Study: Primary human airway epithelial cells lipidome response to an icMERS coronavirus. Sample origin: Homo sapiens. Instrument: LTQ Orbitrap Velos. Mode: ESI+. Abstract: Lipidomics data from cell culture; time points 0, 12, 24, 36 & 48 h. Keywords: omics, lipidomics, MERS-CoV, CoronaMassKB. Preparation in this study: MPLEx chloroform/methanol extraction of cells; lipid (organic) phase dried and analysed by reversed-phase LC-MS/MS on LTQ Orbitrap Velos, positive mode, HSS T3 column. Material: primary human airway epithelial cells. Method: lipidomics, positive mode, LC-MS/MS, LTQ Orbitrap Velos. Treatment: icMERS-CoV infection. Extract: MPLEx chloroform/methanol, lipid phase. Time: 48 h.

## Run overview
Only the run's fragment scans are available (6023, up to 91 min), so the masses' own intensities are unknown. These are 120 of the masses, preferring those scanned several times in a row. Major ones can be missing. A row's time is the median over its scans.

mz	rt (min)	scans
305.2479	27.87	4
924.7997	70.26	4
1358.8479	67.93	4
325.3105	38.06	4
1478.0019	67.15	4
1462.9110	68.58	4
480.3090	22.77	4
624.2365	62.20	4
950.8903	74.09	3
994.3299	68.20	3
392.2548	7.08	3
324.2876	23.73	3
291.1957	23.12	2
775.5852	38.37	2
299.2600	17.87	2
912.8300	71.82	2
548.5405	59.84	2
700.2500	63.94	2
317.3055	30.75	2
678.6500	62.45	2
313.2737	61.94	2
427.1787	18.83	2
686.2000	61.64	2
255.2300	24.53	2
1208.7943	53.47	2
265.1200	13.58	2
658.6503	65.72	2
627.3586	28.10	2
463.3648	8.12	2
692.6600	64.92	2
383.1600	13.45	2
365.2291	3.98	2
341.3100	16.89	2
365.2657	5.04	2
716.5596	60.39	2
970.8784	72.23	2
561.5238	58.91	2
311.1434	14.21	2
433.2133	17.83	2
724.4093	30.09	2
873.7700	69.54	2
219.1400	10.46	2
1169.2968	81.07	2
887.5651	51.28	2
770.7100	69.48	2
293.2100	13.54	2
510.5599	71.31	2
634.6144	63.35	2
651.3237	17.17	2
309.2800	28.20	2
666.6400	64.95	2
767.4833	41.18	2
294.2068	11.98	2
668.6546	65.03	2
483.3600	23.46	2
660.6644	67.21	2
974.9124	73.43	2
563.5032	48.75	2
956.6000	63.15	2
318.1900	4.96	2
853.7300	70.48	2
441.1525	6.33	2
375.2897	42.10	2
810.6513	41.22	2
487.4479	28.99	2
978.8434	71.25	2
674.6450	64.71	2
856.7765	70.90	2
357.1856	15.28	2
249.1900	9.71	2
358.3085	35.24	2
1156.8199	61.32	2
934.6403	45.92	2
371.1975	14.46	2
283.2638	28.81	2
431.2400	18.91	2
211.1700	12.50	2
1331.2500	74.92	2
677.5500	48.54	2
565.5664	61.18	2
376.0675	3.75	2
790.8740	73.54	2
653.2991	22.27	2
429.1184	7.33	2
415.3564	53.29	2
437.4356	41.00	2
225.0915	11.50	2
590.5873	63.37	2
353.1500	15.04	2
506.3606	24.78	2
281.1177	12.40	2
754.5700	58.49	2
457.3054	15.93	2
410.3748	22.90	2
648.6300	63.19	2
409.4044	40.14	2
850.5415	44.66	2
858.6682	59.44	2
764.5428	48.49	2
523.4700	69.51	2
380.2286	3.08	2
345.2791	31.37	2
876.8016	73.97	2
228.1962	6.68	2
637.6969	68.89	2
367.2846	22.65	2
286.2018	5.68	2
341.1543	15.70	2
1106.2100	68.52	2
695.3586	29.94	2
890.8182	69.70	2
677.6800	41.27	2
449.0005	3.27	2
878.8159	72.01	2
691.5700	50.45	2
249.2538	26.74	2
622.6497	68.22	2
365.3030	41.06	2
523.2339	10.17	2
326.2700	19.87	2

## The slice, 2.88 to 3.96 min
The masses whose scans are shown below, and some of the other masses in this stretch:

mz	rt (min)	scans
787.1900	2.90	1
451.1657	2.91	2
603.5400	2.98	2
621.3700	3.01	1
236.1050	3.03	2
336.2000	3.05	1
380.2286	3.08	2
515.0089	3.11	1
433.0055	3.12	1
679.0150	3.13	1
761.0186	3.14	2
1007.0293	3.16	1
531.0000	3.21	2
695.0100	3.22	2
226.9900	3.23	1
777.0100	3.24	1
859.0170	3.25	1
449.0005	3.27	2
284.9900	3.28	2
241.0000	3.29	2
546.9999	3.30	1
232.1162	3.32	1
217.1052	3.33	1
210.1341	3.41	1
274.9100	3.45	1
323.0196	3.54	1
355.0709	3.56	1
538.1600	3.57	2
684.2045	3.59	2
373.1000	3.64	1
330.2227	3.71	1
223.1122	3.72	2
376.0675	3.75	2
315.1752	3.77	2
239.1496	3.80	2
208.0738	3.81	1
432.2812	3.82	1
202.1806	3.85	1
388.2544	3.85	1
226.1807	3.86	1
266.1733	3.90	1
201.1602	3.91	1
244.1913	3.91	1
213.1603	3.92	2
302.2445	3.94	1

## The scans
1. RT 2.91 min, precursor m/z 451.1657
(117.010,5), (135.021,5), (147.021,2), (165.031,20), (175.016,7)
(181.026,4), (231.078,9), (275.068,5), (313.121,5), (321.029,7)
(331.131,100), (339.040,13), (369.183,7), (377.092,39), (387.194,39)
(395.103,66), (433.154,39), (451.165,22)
Neutral losses: H2O to 433.154, C4H8 to 395.103. Tentative formulas, best first: C19H33O8P2+, score 0.42.

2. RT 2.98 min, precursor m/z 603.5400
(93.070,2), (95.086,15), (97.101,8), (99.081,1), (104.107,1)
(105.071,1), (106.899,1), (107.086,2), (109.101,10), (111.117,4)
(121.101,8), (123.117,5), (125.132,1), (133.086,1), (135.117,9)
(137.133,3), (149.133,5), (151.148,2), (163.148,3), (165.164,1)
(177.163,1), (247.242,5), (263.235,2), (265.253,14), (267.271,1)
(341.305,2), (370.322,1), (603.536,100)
Fragments with one fitting formula: 165.164 C12H21+, 163.148 C12H19+, 151.148 C11H19+, 149.133 C11H17+, 137.133 C10H17+, 135.117 C10H15+, 125.132 C9H17+, 123.117 C9H15+, 121.101 C9H13+, 111.117 C8H15+, 109.101 C8H13+, 107.086 C8H11+, 105.071 C8H9+, 104.107 C5H14NO+, 99.081 C6H11O+, 97.101 C7H13+, 95.086 C7H11+, 93.070 C7H9+.

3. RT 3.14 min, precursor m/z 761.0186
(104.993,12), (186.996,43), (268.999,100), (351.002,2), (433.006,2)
Likely salt cluster ion: C18H27O18Na10+.

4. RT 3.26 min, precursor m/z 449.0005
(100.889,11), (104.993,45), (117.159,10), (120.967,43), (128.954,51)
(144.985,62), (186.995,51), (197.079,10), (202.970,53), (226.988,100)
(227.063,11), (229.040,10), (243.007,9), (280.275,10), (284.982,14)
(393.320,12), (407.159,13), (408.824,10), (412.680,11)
Reads as inorganic or metal-containing ion.

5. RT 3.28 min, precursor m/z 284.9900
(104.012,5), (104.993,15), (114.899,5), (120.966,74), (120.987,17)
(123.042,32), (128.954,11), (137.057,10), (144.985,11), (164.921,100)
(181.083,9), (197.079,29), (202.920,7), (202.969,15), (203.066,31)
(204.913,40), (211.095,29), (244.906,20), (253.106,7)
Reads as inorganic or metal-containing ion.

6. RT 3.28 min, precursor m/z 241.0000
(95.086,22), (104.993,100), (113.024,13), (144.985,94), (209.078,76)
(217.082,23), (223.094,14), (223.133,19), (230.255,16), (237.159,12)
Fragments with one fitting formula: 113.024 C5H5O3+.

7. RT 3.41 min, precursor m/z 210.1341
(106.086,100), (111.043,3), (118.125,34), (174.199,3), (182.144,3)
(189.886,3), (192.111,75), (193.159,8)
Ion formula probably C8H20NO5+. A better scan would help confirm this. Much of the strong signal is not assigned to this ion.

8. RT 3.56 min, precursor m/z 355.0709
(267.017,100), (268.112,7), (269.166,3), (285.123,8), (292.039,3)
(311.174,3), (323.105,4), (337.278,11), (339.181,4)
Reads as siloxane background ion. A better scan would help confirm this.

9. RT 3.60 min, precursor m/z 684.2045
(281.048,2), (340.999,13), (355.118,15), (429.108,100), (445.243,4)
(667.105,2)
Reads as siloxane background ion. A better scan would help confirm this.

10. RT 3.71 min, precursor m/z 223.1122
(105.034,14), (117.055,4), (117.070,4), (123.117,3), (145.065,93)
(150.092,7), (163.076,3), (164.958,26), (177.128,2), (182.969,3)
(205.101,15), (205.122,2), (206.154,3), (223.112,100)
Ion formula probably C16H15O+. This spectrum alone may not be enough to confirm it.
Fragment ions: m/z 105.034 C7H5O+; m/z 117.070 C9H9+; m/z 145.065 C10H9O+ (loss of C6H6); m/z 205.101 C16H13+ (loss of H2O); m/z 223.112 C16H15O+ precursor
Chance of each structure for C16H14O [M+H]+: Dypnone, CC(=CC(=O)c1ccccc1)c1ccccc1 (19%); 2-methyl-1,3-diphenylprop-2-en-1-one, CC(=Cc1ccccc1)C(=O)c1ccccc1 (3%); none of these (78%)

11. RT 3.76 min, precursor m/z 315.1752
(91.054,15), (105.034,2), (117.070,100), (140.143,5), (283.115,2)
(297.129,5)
Ion formula probably C23H23O+.
Fragment ions: m/z 91.054 C7H7+; m/z 117.070 C9H9+

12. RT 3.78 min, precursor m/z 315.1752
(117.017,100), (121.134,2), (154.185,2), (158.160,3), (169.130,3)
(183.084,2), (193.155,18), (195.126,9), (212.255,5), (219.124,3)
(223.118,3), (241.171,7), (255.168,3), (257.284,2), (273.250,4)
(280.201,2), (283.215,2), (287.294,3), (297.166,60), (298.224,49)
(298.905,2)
Ion formula probably C23H23O+. A better scan would help confirm this. Much of the strong signal is not assigned to this ion.

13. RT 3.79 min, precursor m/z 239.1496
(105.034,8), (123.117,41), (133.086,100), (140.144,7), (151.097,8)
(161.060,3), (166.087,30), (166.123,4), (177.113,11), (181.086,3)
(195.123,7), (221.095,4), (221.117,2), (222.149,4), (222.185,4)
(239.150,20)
[M+H]+ of C10H22O6, probably pentaethylene glycol, OCCOCCOCCOCCOCCO.
Fragment ions: m/z 105.034 C7H5O+; m/z 123.117 C9H15+; m/z 133.086 C6H13O3+ from *CCOCCOCCO; m/z 151.097 C6H15O4+ from *OCCOCCOCCO; m/z 177.113 C8H17O4+ from *CCOCCOCCOCCO; m/z 195.123 C8H19O5+ (loss of C2H4O); m/z 239.150 C10H23O6+ precursor
Chance of each structure for C10H22O6 [M+H]+: pentaethylene glycol, OCCOCCOCCOCCOCCO (75%); none of these (25%)

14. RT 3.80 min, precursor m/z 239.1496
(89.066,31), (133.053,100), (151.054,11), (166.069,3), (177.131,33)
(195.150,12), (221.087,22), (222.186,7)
Ion formula probably C10H23O6+. A better scan would help confirm this. Much of the strong signal is not assigned to this ion.

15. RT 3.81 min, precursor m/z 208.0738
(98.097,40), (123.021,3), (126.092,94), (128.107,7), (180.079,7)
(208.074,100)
Fragments with one fitting formula: 126.092 C7H12NO+, 98.097 C6H12N+. Tentative formulas, best first: C7H15NO4P+, score 0.32.

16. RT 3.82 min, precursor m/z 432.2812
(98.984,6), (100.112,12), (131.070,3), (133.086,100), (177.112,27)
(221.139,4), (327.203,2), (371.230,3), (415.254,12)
[M+NH4]+ of C18H38O10; best candidate, uncertain: Nonaethylene glycol, OCCOCCOCCOCCOCCOCCOCCOCCOCCO.
Fragment ions: m/z 133.086 C6H13O3+; m/z 177.112 C8H17O4+; m/z 415.254 C18H39O10+ (loss of NH3)
Chance of each structure for C18H38O10 [M+NH4]+: Nonaethylene glycol, OCCOCCOCCOCCOCCOCCOCCOCCOCCO (61%); none of these (39%)

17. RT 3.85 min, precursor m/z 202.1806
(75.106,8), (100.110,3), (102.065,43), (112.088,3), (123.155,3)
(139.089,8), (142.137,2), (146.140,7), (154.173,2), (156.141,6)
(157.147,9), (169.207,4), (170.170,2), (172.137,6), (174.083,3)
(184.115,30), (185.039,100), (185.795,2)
Ion formula probably C11H24NO2+. Much of the strong signal is not assigned to this ion.

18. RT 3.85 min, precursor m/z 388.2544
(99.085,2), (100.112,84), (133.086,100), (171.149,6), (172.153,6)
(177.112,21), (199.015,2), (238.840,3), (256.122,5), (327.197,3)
Ion formula probably C16H38NO9+.
Fragment ions: m/z 133.086 C6H13O3+; m/z 177.112 C8H17O4+

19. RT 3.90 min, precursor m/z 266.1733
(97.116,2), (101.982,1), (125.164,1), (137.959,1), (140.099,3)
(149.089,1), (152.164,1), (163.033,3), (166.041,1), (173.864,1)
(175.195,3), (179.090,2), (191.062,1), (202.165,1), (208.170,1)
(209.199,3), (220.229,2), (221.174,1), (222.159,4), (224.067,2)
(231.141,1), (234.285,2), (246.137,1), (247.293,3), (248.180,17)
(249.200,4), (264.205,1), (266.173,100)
Composition C13H25NNaO3+; not identified further. Another ion of the same compound would help confirm this.

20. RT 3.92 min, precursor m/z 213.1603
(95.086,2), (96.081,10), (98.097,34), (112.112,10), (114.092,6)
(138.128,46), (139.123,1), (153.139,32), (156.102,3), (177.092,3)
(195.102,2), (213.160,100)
Ion formula probably C11H21N2O2+.
Fragment ions: m/z 96.081 C6H10N+; m/z 98.097 C6H12N+; m/z 112.112 C7H14N+; m/z 114.092 C6H12NO+ (loss of C5H9NO); m/z 138.128 C9H16N+ (loss of C2H5NO2); m/z 153.139 C9H17N2+ (loss of C2H4O2); m/z 156.102 C8H14NO2+ (loss of C3H7N); m/z 213.160 C11H21N2O2+ precursor

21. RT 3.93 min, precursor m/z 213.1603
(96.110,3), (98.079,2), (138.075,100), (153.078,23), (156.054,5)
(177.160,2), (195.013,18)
Ion formula probably C11H21N2O2+. A better scan would help confirm this. Much of the strong signal is not assigned to this ion.

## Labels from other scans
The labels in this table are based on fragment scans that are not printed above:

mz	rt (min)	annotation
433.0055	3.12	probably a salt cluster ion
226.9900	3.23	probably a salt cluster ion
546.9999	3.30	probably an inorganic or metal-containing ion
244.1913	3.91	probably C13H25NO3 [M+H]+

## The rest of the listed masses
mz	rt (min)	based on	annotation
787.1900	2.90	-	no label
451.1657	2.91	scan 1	no label
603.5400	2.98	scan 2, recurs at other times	no label (perhaps background, or a peak's tail)
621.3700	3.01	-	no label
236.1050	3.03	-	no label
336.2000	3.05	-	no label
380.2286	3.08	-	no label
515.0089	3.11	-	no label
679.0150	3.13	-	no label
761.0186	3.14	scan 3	probably a salt cluster ion
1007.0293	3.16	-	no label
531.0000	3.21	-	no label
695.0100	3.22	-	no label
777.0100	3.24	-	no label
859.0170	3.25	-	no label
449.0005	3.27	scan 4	probably an inorganic or metal-containing ion
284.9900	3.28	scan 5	probably an inorganic or metal-containing ion
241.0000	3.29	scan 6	no label
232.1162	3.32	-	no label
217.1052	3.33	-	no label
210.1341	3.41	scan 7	tentatively C8H20NO5+ (the spectrum may be mixed)
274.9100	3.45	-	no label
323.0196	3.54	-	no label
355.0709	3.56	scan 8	probably a siloxane background ion
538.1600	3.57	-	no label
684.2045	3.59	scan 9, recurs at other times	probably a siloxane background ion (perhaps background, or a peak's tail)
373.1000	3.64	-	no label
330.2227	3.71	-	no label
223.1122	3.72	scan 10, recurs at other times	tentatively C16H15O+ (perhaps background, or a peak's tail)
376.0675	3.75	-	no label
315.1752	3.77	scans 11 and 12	tentatively C23H23O+
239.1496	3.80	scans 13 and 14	likely pentaethylene glycol, C10H22O6 [M+H]+, usually a lab contaminant
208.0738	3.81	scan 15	no label
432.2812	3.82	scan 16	tentatively Nonaethylene glycol, C18H38O10 [M+NH4]+, usually a lab contaminant
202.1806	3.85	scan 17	tentatively C11H24NO2+ (the spectrum may be mixed)
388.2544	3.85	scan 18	tentatively C16H38NO9+
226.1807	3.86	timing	probably [M+H-H2O]+ of the molecule that gives 244.1913 (C13H25NO3)
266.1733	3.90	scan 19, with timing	probably [M+Na]+ of the molecule that gives 244.1913 (C13H25NO3)
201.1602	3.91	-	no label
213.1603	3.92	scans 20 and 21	tentatively C11H21N2O2+
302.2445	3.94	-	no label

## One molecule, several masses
- At 3.91 min, 3 masses probably come from one molecule, C13H25NO3: 244.1913 [M+H]+, 266.1733 [M+Na]+ and 226.1807 [M+H-H2O]+.